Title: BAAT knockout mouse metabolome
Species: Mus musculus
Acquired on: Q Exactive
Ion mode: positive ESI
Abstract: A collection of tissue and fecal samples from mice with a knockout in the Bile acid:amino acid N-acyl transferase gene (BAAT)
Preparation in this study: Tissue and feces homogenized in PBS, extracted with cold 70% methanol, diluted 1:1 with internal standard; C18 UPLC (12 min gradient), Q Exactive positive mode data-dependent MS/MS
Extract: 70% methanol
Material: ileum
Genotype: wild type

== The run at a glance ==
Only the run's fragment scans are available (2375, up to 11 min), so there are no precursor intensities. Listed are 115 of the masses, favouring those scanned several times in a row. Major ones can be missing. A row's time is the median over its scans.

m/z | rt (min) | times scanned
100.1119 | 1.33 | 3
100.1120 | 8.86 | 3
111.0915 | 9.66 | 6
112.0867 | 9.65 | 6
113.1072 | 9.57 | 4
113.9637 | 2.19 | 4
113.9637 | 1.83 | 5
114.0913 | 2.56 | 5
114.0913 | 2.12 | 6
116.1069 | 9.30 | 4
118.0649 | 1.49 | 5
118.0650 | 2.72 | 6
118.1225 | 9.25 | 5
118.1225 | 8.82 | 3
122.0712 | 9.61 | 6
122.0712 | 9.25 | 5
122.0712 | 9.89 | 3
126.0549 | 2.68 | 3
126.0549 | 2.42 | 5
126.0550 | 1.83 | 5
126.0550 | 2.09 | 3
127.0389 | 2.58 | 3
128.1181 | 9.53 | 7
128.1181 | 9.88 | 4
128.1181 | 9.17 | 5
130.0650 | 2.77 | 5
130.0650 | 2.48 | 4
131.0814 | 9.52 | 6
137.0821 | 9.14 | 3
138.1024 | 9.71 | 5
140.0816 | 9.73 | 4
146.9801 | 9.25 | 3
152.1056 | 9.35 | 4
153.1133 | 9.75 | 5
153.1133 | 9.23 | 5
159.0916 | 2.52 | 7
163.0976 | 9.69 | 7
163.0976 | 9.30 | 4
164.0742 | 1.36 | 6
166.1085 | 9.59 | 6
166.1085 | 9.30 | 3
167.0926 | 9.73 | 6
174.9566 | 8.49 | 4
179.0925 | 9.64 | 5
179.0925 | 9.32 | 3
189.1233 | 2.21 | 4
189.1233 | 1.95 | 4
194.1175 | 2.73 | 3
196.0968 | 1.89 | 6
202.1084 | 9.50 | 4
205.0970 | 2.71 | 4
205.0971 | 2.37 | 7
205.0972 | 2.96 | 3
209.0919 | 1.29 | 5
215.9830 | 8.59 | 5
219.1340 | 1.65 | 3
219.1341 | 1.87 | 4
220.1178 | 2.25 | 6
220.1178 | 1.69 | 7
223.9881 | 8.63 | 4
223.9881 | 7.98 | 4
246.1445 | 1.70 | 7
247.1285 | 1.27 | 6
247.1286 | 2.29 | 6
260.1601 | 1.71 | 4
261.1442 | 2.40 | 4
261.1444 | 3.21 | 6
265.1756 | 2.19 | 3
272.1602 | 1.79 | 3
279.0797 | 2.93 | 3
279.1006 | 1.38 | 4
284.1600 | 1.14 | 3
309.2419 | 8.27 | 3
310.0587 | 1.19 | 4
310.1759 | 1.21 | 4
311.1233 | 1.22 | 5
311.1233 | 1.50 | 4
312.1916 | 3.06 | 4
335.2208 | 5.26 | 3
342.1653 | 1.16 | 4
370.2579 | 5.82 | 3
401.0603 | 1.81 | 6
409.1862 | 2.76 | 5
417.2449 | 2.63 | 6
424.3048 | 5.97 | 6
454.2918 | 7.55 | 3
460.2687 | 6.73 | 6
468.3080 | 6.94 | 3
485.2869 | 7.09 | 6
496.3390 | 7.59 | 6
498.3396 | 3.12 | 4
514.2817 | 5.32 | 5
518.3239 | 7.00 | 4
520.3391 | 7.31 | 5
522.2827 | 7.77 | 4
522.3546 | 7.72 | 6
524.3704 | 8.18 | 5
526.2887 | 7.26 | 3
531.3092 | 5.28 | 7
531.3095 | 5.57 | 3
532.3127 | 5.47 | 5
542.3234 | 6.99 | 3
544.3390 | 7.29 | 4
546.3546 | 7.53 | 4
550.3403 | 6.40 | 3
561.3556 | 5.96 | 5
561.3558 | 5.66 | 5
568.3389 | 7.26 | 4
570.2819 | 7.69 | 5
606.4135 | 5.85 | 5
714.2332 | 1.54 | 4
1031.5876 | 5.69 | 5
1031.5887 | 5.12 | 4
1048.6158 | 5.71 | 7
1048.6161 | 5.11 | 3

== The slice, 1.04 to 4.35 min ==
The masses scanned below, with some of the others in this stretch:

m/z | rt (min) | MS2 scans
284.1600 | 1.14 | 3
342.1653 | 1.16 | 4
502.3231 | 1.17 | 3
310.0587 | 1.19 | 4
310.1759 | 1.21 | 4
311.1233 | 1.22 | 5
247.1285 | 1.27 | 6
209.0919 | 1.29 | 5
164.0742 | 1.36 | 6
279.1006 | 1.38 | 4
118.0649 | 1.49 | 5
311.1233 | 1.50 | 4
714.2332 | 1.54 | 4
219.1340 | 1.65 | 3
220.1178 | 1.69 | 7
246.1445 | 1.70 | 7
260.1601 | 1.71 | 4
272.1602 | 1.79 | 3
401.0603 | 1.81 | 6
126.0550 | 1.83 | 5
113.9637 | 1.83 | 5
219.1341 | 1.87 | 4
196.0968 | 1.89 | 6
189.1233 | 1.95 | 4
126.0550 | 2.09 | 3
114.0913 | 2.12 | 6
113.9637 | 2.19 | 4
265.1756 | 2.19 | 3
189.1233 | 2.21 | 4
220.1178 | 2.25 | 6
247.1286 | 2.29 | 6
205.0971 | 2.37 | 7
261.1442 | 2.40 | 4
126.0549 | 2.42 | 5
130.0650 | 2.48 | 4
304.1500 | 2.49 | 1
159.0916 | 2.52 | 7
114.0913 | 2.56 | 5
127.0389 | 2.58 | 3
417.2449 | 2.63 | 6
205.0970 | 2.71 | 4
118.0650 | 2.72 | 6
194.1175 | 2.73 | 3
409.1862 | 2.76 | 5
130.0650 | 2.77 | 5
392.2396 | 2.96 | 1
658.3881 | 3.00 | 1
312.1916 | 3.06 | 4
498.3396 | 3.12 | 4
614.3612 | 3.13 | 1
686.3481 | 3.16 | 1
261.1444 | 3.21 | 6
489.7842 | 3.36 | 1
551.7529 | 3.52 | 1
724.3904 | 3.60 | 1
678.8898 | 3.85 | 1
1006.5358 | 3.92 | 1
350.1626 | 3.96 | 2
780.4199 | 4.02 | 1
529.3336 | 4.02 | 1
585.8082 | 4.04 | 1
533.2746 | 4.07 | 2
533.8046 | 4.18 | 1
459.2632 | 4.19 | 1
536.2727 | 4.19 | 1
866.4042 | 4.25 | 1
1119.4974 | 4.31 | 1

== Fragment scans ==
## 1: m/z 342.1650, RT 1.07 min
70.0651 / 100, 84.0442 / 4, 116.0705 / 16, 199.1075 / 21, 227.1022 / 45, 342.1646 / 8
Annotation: Likely Pro-Glu-Pro, O=C(O)CCC(NC(=O)C1CCCN1)C(=O)N1CCCC1C(=O)O or a close isomer (C15H23N3O6, [M+H]+). Confidence 0.73.
Assigned peaks:
- 70.0651: C4H8N+
- 84.0442: C4H6NO+
- 116.0705: C5H10NO2+
- 199.1075: C9H15N2O3+ loss of C6H9NO3
- 227.1022: C10H15N2O4+ loss of C5H9NO2
- 342.1646: C15H24N3O6+ precursor

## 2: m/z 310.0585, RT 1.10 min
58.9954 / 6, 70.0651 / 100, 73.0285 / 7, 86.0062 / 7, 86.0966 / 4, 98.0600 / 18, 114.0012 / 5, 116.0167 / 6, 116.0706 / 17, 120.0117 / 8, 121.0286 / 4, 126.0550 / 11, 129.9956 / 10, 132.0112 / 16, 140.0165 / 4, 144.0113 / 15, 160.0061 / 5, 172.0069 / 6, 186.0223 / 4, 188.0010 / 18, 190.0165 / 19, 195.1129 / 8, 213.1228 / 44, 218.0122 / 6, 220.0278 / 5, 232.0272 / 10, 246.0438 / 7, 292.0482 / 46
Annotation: C10H16NO8S+; most likely C10H15NO8S as [M+H]+. No structure assigned. This scan alone may not settle the call. Confidence 0.88.
Assigned peaks:
- 58.9954: C2H3S+
- 70.0651: C4H8N+
- 73.0285: C3H5O2+
- 86.0062: C3H4NS+
- 86.0966: C5H12N+
- 98.0600: C5H8NO+
- 114.0012: C4H4NOS+ loss of C6H12O7
- 116.0167: C4H6NOS+ loss of C6H10O7
- 116.0706: C5H10NO2+ loss of C5H6O6S
- 120.0117: C3H6NO2S+ loss of C7H10O6
- 121.0286: C7H5O2+
- 126.0550: C6H8NO2+ loss of C4H8O6S
- 129.9956: C4H4NO2S+ loss of C6H12O6
- 132.0112: C4H6NO2S+ loss of C6H10O6
- 144.0113: C5H6NO2S+ loss of C5H10O6
- 160.0061: C5H6NO3S+ loss of C5H10O5
- 172.0069: C6H6NO3S+ loss of C4H10O5
- 186.0223: C7H8NO3S+ loss of C3H8O5
- 188.0010: C6H6NO4S+ loss of C4H10O4
- 190.0165: C6H8NO4S+ loss of C4H8O4
- 218.0122: C7H8NO5S+ loss of C3H8O3
- 220.0278: C7H10NO5S+ loss of C3H6O3
- 232.0272: C8H10NO5S+ loss of C2H6O3
- 292.0482: C10H14NO7S+ loss of H2O

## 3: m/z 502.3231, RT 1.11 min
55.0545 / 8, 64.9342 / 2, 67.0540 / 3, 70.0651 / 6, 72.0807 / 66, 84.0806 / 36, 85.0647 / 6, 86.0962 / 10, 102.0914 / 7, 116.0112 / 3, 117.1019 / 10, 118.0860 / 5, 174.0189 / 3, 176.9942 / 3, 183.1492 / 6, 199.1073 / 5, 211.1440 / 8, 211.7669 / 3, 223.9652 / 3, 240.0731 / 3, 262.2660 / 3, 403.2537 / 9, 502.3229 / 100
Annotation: Best ion formula, uncertain: C23H44N5O7+. The call may need more than this one scan. Confidence 0.58.
Assigned peaks:
- 55.0545: C4H7+
- 67.0540: C5H7+
- 70.0651: C4H8N+
- 72.0807: C4H10N+
- 84.0806: C5H10N+
- 85.0647: C5H9O+
- 86.0962: C5H12N+
- 102.0914: C5H12NO+
- 117.1019: C5H13N2O+
- 118.0860: C5H12NO2+
- 183.1492: C10H19N2O+
- 199.1073: C9H15N2O3+
- 211.1440: C11H19N2O2+
- 240.0731: C8H10N5O4+
- 403.2537: C18H35N4O6+ loss of C5H9NO
- 502.3229: C23H44N5O7+ precursor

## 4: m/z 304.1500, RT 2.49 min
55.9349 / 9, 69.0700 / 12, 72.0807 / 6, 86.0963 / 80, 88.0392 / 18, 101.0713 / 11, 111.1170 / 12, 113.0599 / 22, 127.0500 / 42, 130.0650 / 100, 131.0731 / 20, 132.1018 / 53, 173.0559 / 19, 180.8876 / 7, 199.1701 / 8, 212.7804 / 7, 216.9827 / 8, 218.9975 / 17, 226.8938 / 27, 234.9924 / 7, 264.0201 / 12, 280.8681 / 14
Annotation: Best ion formula, uncertain: C12H22N3O6+. Confidence 0.81.
Assigned peaks:
- 69.0700: C5H9+
- 72.0807: C4H10N+
- 86.0963: C5H12N+
- 88.0392: C3H6NO2+
- 101.0713: C4H9N2O+
- 111.1170: C8H15+ loss of C4H7N3O6
- 113.0599: C6H9O2+ loss of C6H13N3O4
- 127.0500: C5H7N2O2+ loss of C7H15NO4
- 130.0650: C9H8N+
- 131.0731: C9H9N+•
- 132.1018: C6H14NO2+ loss of C6H8N2O4
- 173.0559: C6H9N2O4+ loss of C6H13NO2
Chance of each structure for C12H21N3O6 [M+H]+:
- Asp-Gly-Leu, CC(C)CC(NC(=O)CNC(=O)C(N)CC(=O)O)C(=O)O: 13%
- Gly-Asp-Leu, CC(C)CC(NC(=O)C(CC(=O)O)NC(=O)CN)C(=O)O: 10%
- Gly-Asp-Ile, CCC(C)C(NC(=O)C(CC(=O)O)NC(=O)CN)C(=O)O: 7%
- Asp-Gly-Ile, CCC(C)C(NC(=O)CNC(=O)C(N)CC(=O)O)C(=O)O: 6%
- none of these: 64%

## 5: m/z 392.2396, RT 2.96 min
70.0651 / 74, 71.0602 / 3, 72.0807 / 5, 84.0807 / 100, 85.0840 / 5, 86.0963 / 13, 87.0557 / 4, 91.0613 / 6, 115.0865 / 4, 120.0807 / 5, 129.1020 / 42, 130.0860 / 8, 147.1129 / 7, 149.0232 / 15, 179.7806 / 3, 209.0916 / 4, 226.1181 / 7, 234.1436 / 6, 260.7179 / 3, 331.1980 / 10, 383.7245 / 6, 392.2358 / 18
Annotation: Best ion formula, uncertain: C17H35N4O4S+. The selected precursor is its M+1 isotope peak. Confidence 0.73.

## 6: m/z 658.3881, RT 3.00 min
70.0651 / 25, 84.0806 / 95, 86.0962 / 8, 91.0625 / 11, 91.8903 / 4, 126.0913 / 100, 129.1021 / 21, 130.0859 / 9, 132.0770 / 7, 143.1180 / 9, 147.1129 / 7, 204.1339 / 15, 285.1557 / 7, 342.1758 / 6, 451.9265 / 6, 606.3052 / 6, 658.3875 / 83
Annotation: C28H52N9O9+; most likely C28H51N9O9 as [M+H]+. No structure assigned. This scan alone may not settle the call. Confidence 0.85.
Assigned peaks:
- 70.0651: C4H8N+
- 84.0806: C5H10N+
- 86.0962: C5H12N+
- 126.0913: C7H12NO+
- 129.1021: C6H13N2O+
- 130.0859: C6H12NO2+
- 132.0770: C4H10N3O2+
- 143.1180: C7H15N2O+
- 147.1129: C6H15N2O2+
- 204.1339: C8H18N3O3+
- 658.3875: C28H52N9O9+ precursor

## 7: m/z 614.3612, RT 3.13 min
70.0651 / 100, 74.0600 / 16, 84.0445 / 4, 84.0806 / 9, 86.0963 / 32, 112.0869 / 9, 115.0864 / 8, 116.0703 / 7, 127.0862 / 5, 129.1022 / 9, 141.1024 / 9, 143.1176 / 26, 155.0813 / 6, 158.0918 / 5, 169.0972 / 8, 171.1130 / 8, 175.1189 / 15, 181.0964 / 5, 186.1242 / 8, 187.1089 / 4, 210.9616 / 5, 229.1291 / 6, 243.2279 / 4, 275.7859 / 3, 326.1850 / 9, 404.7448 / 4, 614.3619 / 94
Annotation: By mass alone: 171.1130 C8H15N2O2+, 169.0972 C8H13N2O2+, 158.0918 C6H12N3O2+, 155.0813 C7H11N2O2+, 143.1176 C7H15N2O+, 141.1024 C7H13N2O+, 129.1022 C6H13N2O+, 116.0703 C5H10NO2+, 115.0864 C5H11N2O+, 112.0869 C5H10N3+, 86.0963 C5H12N+, 84.0806 C5H10N+, 74.0600 C3H8NO+, 70.0651 C4H8N+. Formula: undetermined. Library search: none.

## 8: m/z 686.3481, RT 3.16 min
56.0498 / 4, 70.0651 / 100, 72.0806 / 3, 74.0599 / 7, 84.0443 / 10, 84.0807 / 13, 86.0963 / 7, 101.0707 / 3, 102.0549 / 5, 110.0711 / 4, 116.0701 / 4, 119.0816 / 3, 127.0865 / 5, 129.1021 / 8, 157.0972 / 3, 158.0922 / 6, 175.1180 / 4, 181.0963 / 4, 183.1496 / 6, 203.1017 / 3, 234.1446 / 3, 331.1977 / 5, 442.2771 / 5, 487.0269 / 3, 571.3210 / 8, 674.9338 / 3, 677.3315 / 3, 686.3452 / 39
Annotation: By mass alone: 158.0922 C6H12N3O2+, 129.1021 C6H13N2O+, 127.0865 C6H11N2O+, 86.0963 C5H12N+, 84.0807 C5H10N+, 84.0443 C4H6NO+, 74.0599 C3H8NO+, 70.0651 C4H8N+. Formula: undetermined. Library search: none.

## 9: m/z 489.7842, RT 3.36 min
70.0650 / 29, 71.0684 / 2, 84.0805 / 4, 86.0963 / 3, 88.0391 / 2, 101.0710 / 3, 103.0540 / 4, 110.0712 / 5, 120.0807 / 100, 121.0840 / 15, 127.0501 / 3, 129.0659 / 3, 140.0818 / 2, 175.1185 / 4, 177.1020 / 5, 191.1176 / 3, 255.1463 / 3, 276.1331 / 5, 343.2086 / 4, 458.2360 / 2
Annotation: By mass alone: 120.0807 C8H10N+, 70.0650 C4H8N+. Formula: undetermined. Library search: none.

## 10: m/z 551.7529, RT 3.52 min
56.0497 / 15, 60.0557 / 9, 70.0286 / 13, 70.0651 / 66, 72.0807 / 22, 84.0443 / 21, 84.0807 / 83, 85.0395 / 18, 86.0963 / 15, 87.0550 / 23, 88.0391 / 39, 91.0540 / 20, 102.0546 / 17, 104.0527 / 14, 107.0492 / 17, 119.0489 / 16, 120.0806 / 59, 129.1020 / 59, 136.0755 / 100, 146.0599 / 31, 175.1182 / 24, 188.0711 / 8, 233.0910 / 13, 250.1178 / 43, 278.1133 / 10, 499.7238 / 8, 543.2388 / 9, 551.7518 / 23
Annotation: By mass alone: 136.0755 C8H10NO+, 129.1020 C6H13N2O+, 120.0806 C8H10N+, 107.0492 C7H7O+, 102.0546 C4H8NO2+, 91.0540 C7H7+, 88.0391 C3H6NO2+, 87.0550 C3H7N2O+, 86.0963 C5H12N+, 85.0395 C3H5N2O+, 84.0807 C5H10N+, 84.0443 C4H6NO+, 72.0807 C4H10N+, 70.0651 C4H8N+, 70.0286 C3H4NO+, 56.0497 C3H6N+. Formula: undetermined. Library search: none.

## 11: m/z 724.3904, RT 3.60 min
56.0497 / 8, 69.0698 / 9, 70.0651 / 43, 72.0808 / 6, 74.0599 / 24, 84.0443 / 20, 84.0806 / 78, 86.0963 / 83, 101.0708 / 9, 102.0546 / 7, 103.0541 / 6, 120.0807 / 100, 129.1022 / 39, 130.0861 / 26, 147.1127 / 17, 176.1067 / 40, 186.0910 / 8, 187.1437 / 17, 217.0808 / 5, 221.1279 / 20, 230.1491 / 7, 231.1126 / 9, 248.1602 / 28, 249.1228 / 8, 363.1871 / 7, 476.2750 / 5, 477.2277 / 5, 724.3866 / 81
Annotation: C33H54N7O11+; most likely C33H53N7O11 as [M+H]+. No structure assigned. Confidence 0.80.
Assigned peaks:
- 56.0497: C3H6N+
- 69.0698: C5H9+
- 70.0651: C4H8N+
- 72.0808: C4H10N+
- 74.0599: C3H8NO+
- 84.0443: C4H6NO+
- 84.0806: C5H10N+
- 86.0963: C5H12N+
- 101.0708: C4H9N2O+
- 102.0546: C4H8NO2+
- 103.0541: C8H7+
- 120.0807: C8H10N+
- 129.1022: C6H13N2O+
- 130.0861: C6H12NO2+
- 147.1127: C6H15N2O2+
- 176.1067: C11H14NO+
- 186.0910: C12H12NO+
- 187.1437: C9H19N2O2+
- 217.0808: C8H13N2O5+
- 221.1279: C12H17N2O2+
- 230.1491: C10H20N3O3+
- 231.1126: C13H15N2O2+
- 248.1602: C10H22N3O4+
- 249.1228: C13H17N2O3+
- 363.1871: C14H27N4O7+
- 476.2750: C25H38N3O6+
- 724.3866: C33H54N7O11+ precursor

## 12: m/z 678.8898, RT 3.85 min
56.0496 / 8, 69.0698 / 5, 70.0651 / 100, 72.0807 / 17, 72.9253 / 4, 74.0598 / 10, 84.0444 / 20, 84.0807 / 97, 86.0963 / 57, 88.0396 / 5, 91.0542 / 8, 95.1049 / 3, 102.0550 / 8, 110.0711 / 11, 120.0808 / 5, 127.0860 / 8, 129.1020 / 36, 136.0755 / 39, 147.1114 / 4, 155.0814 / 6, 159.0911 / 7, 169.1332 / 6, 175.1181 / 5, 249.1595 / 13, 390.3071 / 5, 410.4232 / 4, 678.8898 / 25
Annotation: By mass alone: 169.1332 C9H17N2O+, 159.0911 C10H11N2+, 155.0814 C7H11N2O2+, 136.0755 C8H10NO+, 129.1020 C6H13N2O+, 110.0711 C5H8N3+, 102.0550 C4H8NO2+, 91.0542 C7H7+, 88.0396 C3H6NO2+, 86.0963 C5H12N+, 84.0807 C5H10N+, 84.0444 C4H6NO+, 74.0598 C3H8NO+, 72.0807 C4H10N+, 70.0651 C4H8N+, 56.0496 C3H6N+. Formula: undetermined. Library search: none.

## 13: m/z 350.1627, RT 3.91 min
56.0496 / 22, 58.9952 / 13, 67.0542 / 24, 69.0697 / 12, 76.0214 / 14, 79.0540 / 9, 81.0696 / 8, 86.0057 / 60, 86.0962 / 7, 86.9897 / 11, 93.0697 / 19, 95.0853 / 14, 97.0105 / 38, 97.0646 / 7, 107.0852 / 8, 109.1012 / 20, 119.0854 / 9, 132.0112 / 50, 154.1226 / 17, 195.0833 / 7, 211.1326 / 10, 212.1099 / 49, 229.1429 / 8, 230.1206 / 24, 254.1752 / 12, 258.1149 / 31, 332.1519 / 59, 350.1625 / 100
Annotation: C15H28NO6S+; most likely C15H27NO6S as [M+H]+. No structure assigned. Confidence 0.89.
Assigned peaks:
- 56.0496: C3H6N+
- 58.9952: C2H3S+
- 67.0542: C5H7+
- 69.0697: C5H9+
- 76.0214: C2H6NS+
- 79.0540: C6H7+
- 81.0696: C6H9+
- 86.0057: C3H4NS+
- 86.0962: C5H12N+
- 86.9897: C3H3OS+
- 93.0697: C7H9+
- 95.0853: C7H11+
- 97.0105: C5H5S+
- 97.0646: C6H9O+
- 107.0852: C8H11+
- 109.1012: C8H13+
- 119.0854: C9H11+
- 132.0112: C4H6NO2S+
- 154.1226: C9H16NO+ loss of C6H12O5S
- 211.1326: C12H19O3+ loss of C3H9NO3S
- 212.1099: C11H18NOS+ loss of C4H10O5
- 229.1429: C12H21O4+ loss of C3H7NO2S
- 230.1206: C11H20NO2S+ loss of C4H8O4
- 254.1752: C14H24NO3+ loss of CH4O3S
- 258.1149: C12H20NO3S+ loss of C3H8O3
- 332.1519: C15H26NO5S+ loss of H2O
- 350.1625: C15H28NO6S+ precursor
Chance of each structure for C15H27NO6S [M+H]+:
- O=C(CCCCCCCC1NC(C(=O)O)CS1)OCC(O)CO (in silico): 21%
- none of these: 79%

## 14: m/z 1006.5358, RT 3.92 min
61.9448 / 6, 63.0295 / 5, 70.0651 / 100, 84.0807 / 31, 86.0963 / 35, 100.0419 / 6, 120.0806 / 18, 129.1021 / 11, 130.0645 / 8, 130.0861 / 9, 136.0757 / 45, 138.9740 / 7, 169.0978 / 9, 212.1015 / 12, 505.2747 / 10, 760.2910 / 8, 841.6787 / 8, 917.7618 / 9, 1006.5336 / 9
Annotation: By mass alone: 136.0757 C8H10NO+, 130.0861 C6H12NO2+, 130.0645 C9H8N+, 129.1021 C6H13N2O+, 120.0806 C8H10N+, 86.0963 C5H12N+, 84.0807 C5H10N+, 70.0651 C4H8N+. Formula: undetermined. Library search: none.

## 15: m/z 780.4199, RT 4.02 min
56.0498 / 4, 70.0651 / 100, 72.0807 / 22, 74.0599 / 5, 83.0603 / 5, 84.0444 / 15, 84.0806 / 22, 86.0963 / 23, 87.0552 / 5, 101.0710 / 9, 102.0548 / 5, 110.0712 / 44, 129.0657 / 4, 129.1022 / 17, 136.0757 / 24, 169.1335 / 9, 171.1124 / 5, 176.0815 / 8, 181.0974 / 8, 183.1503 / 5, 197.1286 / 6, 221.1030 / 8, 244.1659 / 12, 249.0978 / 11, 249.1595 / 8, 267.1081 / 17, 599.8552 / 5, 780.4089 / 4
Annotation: By mass alone: 171.1124 C8H15N2O2+, 169.1335 C9H17N2O+, 136.0757 C8H10NO+, 129.1022 C6H13N2O+, 110.0712 C5H8N3+, 101.0710 C4H9N2O+, 86.0963 C5H12N+, 84.0806 C5H10N+, 84.0444 C4H6NO+, 72.0807 C4H10N+, 70.0651 C4H8N+. Formula: undetermined. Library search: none.

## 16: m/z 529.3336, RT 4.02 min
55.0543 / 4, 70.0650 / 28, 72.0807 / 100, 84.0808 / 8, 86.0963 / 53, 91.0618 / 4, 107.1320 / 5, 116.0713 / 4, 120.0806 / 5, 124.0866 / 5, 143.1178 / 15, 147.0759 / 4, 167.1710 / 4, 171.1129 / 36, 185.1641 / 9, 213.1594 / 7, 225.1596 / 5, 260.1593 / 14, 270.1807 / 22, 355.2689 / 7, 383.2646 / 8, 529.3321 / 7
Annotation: C24H45N6O7+; most likely C24H44N6O7 as [M+H]+. No structure assigned. Confidence 0.91.
Assigned peaks:
- 70.0650: C4H8N+
- 72.0807: C4H10N+
- 84.0808: C5H10N+
- 86.0963: C5H12N+
- 120.0806: C8H10N+
- 124.0866: C6H10N3+
- 143.1178: C7H15N2O+
- 171.1129: C8H15N2O2+
- 185.1641: C10H21N2O+
- 213.1594: C11H21N2O2+
- 225.1596: C12H21N2O2+
- 260.1593: C11H22N3O4+
- 270.1807: C13H24N3O3+
- 355.2689: C18H35N4O3+ loss of C6H10N2O4
- 383.2646: C19H35N4O4+ loss of C5H10N2O3
- 529.3321: C24H45N6O7+ precursor

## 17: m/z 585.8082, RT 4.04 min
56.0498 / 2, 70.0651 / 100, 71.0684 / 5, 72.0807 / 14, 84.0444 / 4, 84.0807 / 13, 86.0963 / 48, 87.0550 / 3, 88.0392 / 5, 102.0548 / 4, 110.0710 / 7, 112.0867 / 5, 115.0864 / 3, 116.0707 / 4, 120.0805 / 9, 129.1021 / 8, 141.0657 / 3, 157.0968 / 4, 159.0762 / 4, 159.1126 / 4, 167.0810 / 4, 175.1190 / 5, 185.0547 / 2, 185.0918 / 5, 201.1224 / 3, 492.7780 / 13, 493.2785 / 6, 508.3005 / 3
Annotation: By mass alone: 129.1021 C6H13N2O+, 120.0805 C8H10N+, 110.0710 C5H8N3+, 88.0392 C3H6NO2+, 86.0963 C5H12N+, 84.0807 C5H10N+, 72.0807 C4H10N+, 70.0651 C4H8N+. Formula: undetermined. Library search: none.

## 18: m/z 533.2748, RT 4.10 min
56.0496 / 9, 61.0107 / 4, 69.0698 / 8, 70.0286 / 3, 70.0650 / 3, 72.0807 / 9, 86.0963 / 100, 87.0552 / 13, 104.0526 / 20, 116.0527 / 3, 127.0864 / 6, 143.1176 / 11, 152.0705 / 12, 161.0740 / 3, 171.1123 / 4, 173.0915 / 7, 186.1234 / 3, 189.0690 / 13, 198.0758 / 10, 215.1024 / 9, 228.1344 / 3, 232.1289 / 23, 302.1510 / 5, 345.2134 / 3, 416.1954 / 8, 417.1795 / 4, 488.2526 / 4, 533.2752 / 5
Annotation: C22H41N6O7S+; most likely C22H40N6O7S as [M+H]+. No structure assigned. Confidence 0.97.
Assigned peaks:
- 56.0496: C3H6N+
- 61.0107: C2H5S+
- 69.0698: C5H9+
- 72.0807: C4H10N+
- 86.0963: C5H12N+
- 87.0552: C3H7N2O+
- 104.0526: C4H10NS+
- 127.0864: C6H11N2O+
- 143.1176: C7H15N2O+
- 152.0705: C8H10NO2+
- 173.0915: C7H13N2O3+
- 198.0758: C9H12NO4+
- 215.1024: C9H15N2O4+
- 232.1289: C9H18N3O4+
- 416.1954: C17H30N5O5S+ loss of C5H11NO2
- 488.2526: C21H38N5O6S+ loss of CH3NO
- 533.2752: C22H41N6O7S+ precursor
Chance of each structure for C22H40N6O7S [M+H]+:
- CCC(C)C(NC(=O)CNC(=O)C(N)CCSC)C(=O)NC(CC(N)=O)C(=O)NC(C(=O)O)C(C)C (in silico): 17%
- none of these: 83%

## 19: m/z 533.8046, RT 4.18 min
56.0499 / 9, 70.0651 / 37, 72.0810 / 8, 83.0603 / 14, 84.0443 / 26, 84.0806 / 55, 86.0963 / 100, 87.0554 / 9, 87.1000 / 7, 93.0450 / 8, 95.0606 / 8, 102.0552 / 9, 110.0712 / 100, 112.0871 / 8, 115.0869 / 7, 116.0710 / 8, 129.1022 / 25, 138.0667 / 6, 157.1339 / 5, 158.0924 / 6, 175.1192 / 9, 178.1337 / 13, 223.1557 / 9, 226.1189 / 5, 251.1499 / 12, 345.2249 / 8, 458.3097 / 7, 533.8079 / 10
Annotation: By mass alone: 158.0924 C6H12N3O2+, 157.1339 C8H17N2O+, 129.1022 C6H13N2O+, 116.0710 C5H10NO2+, 115.0869 C5H11N2O+, 110.0712 C5H8N3+, 102.0552 C4H8NO2+, 95.0606 C5H7N2+, 93.0450 C5H5N2+, 87.0554 C3H7N2O+, 86.0963 C5H12N+, 84.0806 C5H10N+, 84.0443 C4H6NO+, 83.0603 C4H7N2+, 72.0810 C4H10N+, 70.0651 C4H8N+, 56.0499 C3H6N+. Formula: undetermined. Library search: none.

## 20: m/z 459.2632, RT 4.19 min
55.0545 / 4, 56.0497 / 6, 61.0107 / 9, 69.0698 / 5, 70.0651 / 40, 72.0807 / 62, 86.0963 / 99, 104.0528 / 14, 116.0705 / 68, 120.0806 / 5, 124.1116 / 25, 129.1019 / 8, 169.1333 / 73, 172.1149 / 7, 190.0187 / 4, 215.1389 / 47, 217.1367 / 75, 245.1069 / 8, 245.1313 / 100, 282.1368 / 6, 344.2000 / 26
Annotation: C21H39N4O5S+; most likely C21H38N4O5S as [M+H]+. No structure assigned. Confidence 0.97.
Assigned peaks:
- 55.0545: C4H7+
- 56.0497: C3H6N+
- 61.0107: C2H5S+
- 69.0698: C5H9+
- 70.0651: C4H8N+
- 72.0807: C4H10N+
- 86.0963: C5H12N+
- 104.0528: C4H10NS+
- 116.0705: C5H10NO2+
- 120.0806: C8H10N+
- 124.1116: C8H14N+
- 129.1019: C6H13N2O+
- 169.1333: C9H17N2O+
- 172.1149: C9H18NS+
- 215.1389: C10H19N2O3+
- 217.1367: C10H21N2OS+
- 282.1368: C11H24NO5S+ loss of C10H15N3
- 344.2000: C16H30N3O3S+ loss of C5H9NO2

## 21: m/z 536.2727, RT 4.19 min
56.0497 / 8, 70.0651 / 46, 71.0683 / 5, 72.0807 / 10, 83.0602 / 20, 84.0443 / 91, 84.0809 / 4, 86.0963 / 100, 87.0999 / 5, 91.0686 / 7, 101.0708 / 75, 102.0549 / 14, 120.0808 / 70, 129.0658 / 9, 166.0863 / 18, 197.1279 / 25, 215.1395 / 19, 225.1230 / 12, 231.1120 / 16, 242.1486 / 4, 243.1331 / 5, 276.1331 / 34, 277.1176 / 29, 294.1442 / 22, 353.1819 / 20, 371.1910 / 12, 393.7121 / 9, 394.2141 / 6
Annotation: C25H38N5O8+; most likely C25H37N5O8 as [M+H]+. No structure assigned. Confidence 0.90.
Assigned peaks:
- 56.0497: C3H6N+
- 70.0651: C4H8N+
- 72.0807: C4H10N+
- 83.0602: C4H7N2+
- 84.0443: C4H6NO+
- 84.0809: C5H10N+
- 86.0963: C5H12N+
- 101.0708: C4H9N2O+
- 102.0549: C4H8NO2+
- 120.0808: C8H10N+
- 129.0658: C5H9N2O2+
- 166.0863: C9H12NO2+
- 197.1279: C10H17N2O2+
- 215.1395: C10H19N2O3+
- 225.1230: C11H17N2O3+
- 231.1120: C13H15N2O2+
- 243.1331: C11H19N2O4+
- 276.1331: C14H18N3O3+
- 277.1176: C14H17N2O4+
- 294.1442: C14H20N3O4+
- 353.1819: C16H25N4O5+ loss of C9H13NO3
- 371.1910: C16H27N4O6+ loss of C9H11NO2
Chance of each structure for C25H37N5O8 [M+H]+:
- CC(C)CC(NC(=O)C(N)CCC(=O)O)C(=O)NC(CCC(N)=O)C(=O)NC(Cc1ccccc1)C(=O)O (in silico): 15%
- none of these: 85%

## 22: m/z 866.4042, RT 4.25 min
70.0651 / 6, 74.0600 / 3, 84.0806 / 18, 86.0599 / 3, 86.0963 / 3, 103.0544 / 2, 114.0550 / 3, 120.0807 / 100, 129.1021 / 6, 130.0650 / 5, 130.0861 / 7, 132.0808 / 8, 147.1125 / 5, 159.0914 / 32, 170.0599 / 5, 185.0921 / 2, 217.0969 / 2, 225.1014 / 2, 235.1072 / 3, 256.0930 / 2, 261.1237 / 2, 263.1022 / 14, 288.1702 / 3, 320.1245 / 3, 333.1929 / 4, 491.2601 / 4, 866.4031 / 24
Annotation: C41H56N9O12+; most likely C41H55N9O12 as [M+H]+. No structure assigned. Confidence 0.92.
Assigned peaks:
- 70.0651: C4H8N+
- 84.0806: C5H10N+
- 120.0807: C8H10N+
- 129.1021: C6H13N2O+
- 130.0650: C9H8N+
- 130.0861: C6H12NO2+
- 132.0808: C9H10N+
- 147.1125: C6H15N2O2+
- 159.0914: C10H11N2+
- 170.0599: C11H8NO+
- 263.1022: C13H15N2O4+
- 866.4031: C41H56N9O12+ precursor
Chance of each structure for C41H55N9O12 [M+H]+:
- CC(=O)NC(C)C(=O)NC(Cc1ccccc1)C(=O)NC(CC(=O)O)C(=O)NCC(=O)NC(C(=O)NC(Cc1c[nH]c2ccccc12)C(=O)NC(CCCCN)C(=O)O)C(C)O (in silico): 12%
- none of these: 88%

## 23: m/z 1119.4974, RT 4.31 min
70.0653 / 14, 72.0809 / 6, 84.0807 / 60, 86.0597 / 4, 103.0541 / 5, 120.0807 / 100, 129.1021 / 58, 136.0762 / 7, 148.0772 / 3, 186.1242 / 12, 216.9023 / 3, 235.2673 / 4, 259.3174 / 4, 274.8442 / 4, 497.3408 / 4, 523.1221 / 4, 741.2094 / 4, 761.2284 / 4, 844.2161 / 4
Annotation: By mass alone: 136.0762 C8H10NO+, 129.1021 C6H13N2O+, 120.0807 C8H10N+, 84.0807 C5H10N+, 72.0809 C4H10N+, 70.0653 C4H8N+. Formula: undetermined. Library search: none.

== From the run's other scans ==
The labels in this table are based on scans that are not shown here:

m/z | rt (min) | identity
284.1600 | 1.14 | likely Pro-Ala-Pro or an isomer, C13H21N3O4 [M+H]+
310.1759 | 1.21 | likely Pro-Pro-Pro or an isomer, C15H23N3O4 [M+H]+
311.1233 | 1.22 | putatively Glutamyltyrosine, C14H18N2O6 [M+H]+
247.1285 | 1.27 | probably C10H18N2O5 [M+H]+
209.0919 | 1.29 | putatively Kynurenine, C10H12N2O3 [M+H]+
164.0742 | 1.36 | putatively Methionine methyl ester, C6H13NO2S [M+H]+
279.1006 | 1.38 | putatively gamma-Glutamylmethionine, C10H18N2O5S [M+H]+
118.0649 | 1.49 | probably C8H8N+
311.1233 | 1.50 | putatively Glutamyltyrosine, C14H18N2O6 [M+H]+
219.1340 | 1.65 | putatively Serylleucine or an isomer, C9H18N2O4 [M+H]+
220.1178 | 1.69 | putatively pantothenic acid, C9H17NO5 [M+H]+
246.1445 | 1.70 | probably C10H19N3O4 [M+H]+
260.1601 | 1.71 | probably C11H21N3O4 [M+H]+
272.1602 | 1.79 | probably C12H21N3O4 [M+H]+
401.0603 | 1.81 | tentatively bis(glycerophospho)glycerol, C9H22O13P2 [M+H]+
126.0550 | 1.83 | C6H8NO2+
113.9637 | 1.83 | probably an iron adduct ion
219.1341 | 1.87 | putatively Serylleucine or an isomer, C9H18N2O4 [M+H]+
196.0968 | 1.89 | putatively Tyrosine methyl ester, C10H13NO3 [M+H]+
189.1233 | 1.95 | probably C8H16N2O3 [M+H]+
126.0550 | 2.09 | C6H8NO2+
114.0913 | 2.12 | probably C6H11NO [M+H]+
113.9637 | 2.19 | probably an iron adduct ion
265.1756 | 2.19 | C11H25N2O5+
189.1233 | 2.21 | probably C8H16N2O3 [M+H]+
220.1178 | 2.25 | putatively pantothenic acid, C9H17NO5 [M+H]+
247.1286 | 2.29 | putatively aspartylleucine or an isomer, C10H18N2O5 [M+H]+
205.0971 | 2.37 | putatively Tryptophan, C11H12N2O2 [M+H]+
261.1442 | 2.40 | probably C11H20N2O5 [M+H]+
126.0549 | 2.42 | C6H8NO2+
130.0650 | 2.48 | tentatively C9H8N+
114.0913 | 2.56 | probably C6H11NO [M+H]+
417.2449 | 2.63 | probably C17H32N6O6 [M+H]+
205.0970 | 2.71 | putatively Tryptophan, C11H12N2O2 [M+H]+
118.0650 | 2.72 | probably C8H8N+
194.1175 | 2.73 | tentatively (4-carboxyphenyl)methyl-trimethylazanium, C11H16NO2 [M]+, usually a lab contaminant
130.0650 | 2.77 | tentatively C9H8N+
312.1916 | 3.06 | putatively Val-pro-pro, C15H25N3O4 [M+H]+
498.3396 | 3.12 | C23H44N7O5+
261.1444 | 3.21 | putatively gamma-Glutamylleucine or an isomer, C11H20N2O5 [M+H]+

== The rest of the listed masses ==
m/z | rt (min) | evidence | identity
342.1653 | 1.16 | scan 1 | likely Pro-Glu-Pro or an isomer, C15H23N3O6 [M+H]+
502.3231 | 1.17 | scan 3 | tentatively C23H44N5O7+
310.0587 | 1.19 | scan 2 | probably C10H15NO8S [M+H]+
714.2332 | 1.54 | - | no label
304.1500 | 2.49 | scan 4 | tentatively C12H22N3O6+
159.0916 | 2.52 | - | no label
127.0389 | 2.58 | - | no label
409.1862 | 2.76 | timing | probably [2M+H]+ of the molecule that gives 205.0970 (putatively Tryptophan)
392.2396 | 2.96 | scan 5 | perhaps an isotope peak of C17H35N4O4S+
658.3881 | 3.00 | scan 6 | probably C28H51N9O9 [M+H]+
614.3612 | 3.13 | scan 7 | no label
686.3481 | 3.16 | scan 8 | no label
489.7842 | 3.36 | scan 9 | no label
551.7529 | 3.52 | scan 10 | no label
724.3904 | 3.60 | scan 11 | probably C33H53N7O11 [M+H]+
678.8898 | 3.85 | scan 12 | no label
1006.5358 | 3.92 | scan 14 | no label
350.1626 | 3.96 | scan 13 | probably C15H27NO6S [M+H]+
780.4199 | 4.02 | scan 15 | no label
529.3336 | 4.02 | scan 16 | probably C24H44N6O7 [M+H]+
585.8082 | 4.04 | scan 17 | no label
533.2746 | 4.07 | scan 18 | probably C22H40N6O7S [M+H]+
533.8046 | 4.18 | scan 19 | no label
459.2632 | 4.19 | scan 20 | probably C21H38N4O5S [M+H]+
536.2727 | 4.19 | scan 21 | probably C25H37N5O8 [M+H]+
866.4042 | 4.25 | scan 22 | probably C41H55N9O12 [M+H]+
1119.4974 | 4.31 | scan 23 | no label

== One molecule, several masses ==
- At 2.71 min, 2 masses probably come from one molecule, putatively Tryptophan (C11H12N2O2): 205.0970 [M+H]+ and 409.1862 [2M+H]+.